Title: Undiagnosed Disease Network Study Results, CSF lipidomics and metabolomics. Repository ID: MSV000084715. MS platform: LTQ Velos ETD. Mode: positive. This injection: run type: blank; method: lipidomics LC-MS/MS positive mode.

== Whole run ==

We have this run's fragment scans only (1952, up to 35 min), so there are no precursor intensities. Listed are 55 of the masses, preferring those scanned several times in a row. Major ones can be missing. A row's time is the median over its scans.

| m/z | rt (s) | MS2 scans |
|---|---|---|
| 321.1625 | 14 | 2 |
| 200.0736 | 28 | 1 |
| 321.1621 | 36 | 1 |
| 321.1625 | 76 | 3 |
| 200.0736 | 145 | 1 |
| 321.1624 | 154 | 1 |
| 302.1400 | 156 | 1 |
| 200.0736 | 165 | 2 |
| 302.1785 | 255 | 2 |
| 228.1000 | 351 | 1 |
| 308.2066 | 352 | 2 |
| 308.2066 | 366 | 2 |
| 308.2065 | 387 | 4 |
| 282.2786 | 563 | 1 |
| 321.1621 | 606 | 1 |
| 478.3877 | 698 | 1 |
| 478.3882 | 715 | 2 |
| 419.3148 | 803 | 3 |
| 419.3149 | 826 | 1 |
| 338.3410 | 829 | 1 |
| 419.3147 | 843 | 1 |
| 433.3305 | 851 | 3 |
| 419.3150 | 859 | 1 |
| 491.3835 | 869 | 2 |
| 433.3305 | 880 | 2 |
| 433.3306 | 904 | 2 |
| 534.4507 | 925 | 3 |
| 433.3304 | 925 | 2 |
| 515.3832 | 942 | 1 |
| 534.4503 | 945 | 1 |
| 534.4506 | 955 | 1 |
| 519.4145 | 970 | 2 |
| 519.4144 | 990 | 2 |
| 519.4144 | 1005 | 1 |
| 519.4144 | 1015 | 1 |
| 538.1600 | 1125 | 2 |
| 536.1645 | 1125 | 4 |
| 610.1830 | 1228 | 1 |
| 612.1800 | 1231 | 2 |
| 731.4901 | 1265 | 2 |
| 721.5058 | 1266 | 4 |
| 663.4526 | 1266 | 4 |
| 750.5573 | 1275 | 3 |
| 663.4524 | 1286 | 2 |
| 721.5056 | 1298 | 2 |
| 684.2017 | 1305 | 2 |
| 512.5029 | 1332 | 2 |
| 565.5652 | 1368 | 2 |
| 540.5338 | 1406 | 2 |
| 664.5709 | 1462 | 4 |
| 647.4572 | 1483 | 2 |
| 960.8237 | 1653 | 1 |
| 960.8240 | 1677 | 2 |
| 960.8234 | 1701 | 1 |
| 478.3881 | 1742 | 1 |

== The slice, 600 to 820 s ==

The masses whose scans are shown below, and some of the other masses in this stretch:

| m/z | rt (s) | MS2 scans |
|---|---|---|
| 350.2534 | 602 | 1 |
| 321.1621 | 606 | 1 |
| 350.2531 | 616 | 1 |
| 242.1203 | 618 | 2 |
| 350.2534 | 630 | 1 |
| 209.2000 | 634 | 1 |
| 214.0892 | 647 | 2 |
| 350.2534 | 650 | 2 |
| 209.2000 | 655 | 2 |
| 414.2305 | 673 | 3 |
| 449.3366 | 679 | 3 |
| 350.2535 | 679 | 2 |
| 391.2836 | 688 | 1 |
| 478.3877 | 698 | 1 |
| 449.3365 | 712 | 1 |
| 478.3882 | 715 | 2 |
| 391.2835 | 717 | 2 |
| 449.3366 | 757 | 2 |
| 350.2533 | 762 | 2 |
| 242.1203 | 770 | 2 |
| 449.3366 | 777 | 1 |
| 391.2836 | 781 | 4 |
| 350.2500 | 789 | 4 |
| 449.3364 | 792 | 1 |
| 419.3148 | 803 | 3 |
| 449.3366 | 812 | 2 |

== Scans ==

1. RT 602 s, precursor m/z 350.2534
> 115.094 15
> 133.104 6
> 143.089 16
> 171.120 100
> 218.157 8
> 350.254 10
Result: Formula candidates: C21H36NOS+ 0.45.

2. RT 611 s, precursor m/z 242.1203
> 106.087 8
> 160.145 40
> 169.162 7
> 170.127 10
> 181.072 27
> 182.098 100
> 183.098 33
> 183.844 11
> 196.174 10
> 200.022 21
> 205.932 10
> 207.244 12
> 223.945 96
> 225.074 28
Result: Neutral losses: C2H4O2 to 182.098. Fragments with one fitting formula: 106.087 C4H12NO2+.

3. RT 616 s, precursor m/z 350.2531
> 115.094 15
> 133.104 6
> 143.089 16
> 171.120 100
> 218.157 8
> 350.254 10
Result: Formula candidates: C21H36NOS+ 0.47.

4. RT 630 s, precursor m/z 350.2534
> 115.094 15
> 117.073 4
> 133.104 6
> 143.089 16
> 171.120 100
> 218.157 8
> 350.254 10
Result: Formula candidates: C21H36NOS+ 0.48.

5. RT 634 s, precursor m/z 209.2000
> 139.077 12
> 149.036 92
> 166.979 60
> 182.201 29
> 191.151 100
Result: Reads as siloxane background ion. A better scan would help confirm this.

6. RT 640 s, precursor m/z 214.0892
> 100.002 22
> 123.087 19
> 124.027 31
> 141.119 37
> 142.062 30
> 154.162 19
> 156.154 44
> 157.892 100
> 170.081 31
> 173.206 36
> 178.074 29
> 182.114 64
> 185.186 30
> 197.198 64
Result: No annotation.

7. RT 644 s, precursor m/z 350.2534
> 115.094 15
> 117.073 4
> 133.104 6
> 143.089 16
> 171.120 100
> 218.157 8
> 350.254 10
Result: Formula candidates: C21H36NOS+ 0.46.

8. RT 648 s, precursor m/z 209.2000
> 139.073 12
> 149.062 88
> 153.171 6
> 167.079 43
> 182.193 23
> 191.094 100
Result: Reads as siloxane background ion. A better scan would help confirm this.

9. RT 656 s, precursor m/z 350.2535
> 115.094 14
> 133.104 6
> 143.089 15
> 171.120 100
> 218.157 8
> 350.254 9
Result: Formula candidates: C21H36NOS+ 0.37.

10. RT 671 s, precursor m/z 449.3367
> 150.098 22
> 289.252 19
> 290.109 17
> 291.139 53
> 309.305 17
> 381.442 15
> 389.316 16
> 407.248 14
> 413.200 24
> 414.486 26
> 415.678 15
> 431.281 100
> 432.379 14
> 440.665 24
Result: Best ion formula, uncertain: C26H45N2O4+. A better scan would help confirm this. Some main peaks are unassigned, so the spectrum may be mixed.

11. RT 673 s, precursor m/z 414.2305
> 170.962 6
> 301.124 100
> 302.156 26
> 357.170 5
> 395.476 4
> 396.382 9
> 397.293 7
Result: Formula candidates: C21H36NO5S+ 0.15.

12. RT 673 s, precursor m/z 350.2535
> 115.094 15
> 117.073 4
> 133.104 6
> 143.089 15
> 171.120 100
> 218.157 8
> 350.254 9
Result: Formula candidates: C21H36NOS+ 0.32.

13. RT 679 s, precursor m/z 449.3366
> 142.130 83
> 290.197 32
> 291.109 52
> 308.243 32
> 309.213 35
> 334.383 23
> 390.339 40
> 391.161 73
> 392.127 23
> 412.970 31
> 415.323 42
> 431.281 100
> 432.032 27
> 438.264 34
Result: Best ion formula, uncertain: C26H45N2O4+. A better scan would help confirm this. Some main peaks are unassigned, so the spectrum may be mixed.

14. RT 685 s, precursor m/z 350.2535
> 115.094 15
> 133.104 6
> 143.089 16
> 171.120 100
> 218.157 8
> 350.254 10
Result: Formula candidates: C21H36NOS+ 0.33.

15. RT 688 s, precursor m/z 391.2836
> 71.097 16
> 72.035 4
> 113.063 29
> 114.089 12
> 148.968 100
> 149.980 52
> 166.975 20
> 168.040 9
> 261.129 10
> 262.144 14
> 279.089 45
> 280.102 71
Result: Best ion formula, uncertain: C24H39O4+. A better scan would help confirm this. Some main peaks are unassigned, so the spectrum may be mixed.

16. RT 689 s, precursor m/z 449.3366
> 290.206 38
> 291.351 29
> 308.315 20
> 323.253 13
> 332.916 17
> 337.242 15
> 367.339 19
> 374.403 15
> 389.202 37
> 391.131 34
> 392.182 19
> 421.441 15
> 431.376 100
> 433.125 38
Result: Best ion formula, uncertain: C26H45N2O4+. A better scan would help confirm this. Some main peaks are unassigned, so the spectrum may be mixed.

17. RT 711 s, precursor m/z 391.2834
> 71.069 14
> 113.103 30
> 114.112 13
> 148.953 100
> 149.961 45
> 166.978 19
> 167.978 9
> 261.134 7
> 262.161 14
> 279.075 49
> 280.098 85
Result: Best ion formula, uncertain: C24H39O4+. A better scan would help confirm this. Some main peaks are unassigned, so the spectrum may be mixed.

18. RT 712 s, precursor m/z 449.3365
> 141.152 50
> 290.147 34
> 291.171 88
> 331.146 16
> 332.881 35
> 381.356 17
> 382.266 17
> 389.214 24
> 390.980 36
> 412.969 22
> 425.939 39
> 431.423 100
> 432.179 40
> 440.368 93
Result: Best ion formula, uncertain: C26H45N2O4+. A better scan would help confirm this. Some main peaks are unassigned, so the spectrum may be mixed.

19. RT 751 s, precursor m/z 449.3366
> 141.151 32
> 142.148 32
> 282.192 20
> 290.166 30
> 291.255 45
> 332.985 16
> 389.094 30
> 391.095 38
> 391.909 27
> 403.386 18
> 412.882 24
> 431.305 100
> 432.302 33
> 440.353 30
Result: Best ion formula, uncertain: C26H45N2O4+. A better scan would help confirm this.

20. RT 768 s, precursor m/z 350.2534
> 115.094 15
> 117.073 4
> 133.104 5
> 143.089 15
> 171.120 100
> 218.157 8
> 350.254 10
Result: Formula candidates: C21H36NOS+ 0.41.

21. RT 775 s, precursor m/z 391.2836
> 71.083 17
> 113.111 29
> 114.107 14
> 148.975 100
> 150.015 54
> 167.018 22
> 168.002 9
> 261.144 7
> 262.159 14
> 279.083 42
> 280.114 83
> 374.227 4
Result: Best ion formula, uncertain: C24H39O4+. A better scan would help confirm this. Some main peaks are unassigned, so the spectrum may be mixed.

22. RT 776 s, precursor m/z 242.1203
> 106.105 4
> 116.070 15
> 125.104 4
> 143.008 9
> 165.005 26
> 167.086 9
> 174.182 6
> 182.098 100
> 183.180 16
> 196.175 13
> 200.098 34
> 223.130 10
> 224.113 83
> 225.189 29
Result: Neutral losses: C2H4O2 to 182.098. Fragments with one fitting formula: 116.070 C5H10NO2+.

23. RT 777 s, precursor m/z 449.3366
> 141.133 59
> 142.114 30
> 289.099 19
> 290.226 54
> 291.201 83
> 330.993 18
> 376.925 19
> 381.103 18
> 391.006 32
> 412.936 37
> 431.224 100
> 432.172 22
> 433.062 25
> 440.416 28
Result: Best ion formula, uncertain: C26H45N2O4+. A better scan would help confirm this. Some main peaks are unassigned, so the spectrum may be mixed.

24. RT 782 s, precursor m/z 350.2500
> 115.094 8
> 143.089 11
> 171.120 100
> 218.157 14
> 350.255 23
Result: Formula candidates: C21H36NOS+ 0.80. If right, neutral C21H35NOS, [M+H]+. Under C21H36NOS+: fragments: 218.157 C11H24NOS+, 171.120 C10H19S+, 143.089 C8H15S+.

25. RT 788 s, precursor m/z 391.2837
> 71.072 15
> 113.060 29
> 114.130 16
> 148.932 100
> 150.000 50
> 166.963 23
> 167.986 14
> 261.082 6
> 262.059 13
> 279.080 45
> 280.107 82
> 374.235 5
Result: Best ion formula, uncertain: C24H39O4+. A better scan would help confirm this. Some main peaks are unassigned, so the spectrum may be mixed.

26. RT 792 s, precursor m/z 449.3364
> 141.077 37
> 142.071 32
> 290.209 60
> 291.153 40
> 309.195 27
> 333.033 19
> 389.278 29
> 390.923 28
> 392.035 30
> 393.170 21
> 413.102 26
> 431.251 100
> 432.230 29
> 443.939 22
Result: Best ion formula, uncertain: C26H45N2O4+. A better scan would help confirm this. Some main peaks are unassigned, so the spectrum may be mixed.

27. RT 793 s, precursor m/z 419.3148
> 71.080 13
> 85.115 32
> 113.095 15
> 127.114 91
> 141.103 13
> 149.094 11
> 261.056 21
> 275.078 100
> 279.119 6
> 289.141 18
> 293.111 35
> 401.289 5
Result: The ion is C26H43O4+. A better scan would help confirm this. Some main peaks are unassigned, so the spectrum may be mixed.

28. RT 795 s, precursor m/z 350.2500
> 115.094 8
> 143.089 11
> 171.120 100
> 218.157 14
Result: Formula candidates: C21H36NOS+ 0.79. If right, neutral C21H35NOS, [M+H]+. Under C21H36NOS+: assigned product ions: 218.157 C11H24NOS+, 171.120 C10H19S+, 143.089 C8H15S+.

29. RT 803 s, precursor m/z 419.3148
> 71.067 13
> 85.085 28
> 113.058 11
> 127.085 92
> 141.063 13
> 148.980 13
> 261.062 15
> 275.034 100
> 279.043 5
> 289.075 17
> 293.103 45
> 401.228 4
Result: The ion is C26H43O4+. A better scan would help confirm this. Some main peaks are unassigned, so the spectrum may be mixed.

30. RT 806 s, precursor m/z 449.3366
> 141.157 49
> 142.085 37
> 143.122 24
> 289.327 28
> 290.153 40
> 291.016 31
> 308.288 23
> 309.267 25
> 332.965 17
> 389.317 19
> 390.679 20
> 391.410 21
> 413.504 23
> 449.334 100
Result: Best ion formula, uncertain: C26H45N2O4+. A better scan would help confirm this. Some main peaks are unassigned, so the spectrum may be mixed.

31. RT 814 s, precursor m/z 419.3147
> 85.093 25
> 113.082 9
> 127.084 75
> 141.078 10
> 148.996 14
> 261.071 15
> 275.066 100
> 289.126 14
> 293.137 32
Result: The ion is C26H43O4+. A better scan would help confirm this. Some main peaks are unassigned, so the spectrum may be mixed.

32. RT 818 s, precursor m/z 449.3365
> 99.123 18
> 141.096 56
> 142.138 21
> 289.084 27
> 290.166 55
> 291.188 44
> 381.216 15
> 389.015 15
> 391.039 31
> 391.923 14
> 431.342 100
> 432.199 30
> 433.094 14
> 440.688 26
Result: Best ion formula, uncertain: C26H45N2O4+. A better scan would help confirm this. Some main peaks are unassigned, so the spectrum may be mixed.

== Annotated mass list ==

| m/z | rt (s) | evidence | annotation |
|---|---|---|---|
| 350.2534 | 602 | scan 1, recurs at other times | unknown (perhaps background, or a peak's tail) |
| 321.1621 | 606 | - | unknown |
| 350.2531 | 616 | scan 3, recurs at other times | unknown (perhaps background, or a peak's tail) |
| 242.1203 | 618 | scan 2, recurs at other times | unknown (perhaps background, or a peak's tail) |
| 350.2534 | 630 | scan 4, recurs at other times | unknown (perhaps background, or a peak's tail) |
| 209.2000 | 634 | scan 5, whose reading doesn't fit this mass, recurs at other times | unknown (perhaps background, or a peak's tail) |
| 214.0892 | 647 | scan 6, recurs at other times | unknown (perhaps background, or a peak's tail) |
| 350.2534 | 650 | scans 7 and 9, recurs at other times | unknown (perhaps background, or a peak's tail) |
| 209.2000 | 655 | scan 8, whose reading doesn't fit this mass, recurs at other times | unknown (perhaps background, or a peak's tail) |
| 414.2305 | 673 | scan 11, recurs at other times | unknown (perhaps background, or a peak's tail) |
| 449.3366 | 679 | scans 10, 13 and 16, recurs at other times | tentatively C26H45N2O4+ (the spectrum may be mixed) (perhaps background, or a peak's tail) |
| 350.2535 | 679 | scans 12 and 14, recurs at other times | unknown (perhaps background, or a peak's tail) |
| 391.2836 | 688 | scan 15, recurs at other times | tentatively C24H39O4+ (the spectrum may be mixed) (perhaps background, or a peak's tail) |
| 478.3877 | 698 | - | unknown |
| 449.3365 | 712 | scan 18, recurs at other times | tentatively C26H45N2O4+ (the spectrum may be mixed) (perhaps background, or a peak's tail) |
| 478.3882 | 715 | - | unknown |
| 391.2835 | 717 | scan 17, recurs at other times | tentatively C24H39O4+ (the spectrum may be mixed) (perhaps background, or a peak's tail) |
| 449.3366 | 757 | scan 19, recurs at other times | tentatively C26H45N2O4+ (perhaps background, or a peak's tail) |
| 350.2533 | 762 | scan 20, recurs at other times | unknown (perhaps background, or a peak's tail) |
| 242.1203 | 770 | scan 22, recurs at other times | unknown (perhaps background, or a peak's tail) |
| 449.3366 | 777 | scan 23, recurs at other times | tentatively C26H45N2O4+ (the spectrum may be mixed) (perhaps background, or a peak's tail) |
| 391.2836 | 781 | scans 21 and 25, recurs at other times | tentatively C24H39O4+ (the spectrum may be mixed) (perhaps background, or a peak's tail) |
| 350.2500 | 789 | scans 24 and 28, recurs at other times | unknown (perhaps background, or a peak's tail) |
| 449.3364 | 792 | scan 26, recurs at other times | tentatively C26H45N2O4+ (the spectrum may be mixed) (perhaps background, or a peak's tail) |
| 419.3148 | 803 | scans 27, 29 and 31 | probably C26H43O4+ (the spectrum may be mixed) |
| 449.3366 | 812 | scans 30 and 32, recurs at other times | tentatively C26H45N2O4+ (the spectrum may be mixed) (perhaps background, or a peak's tail) |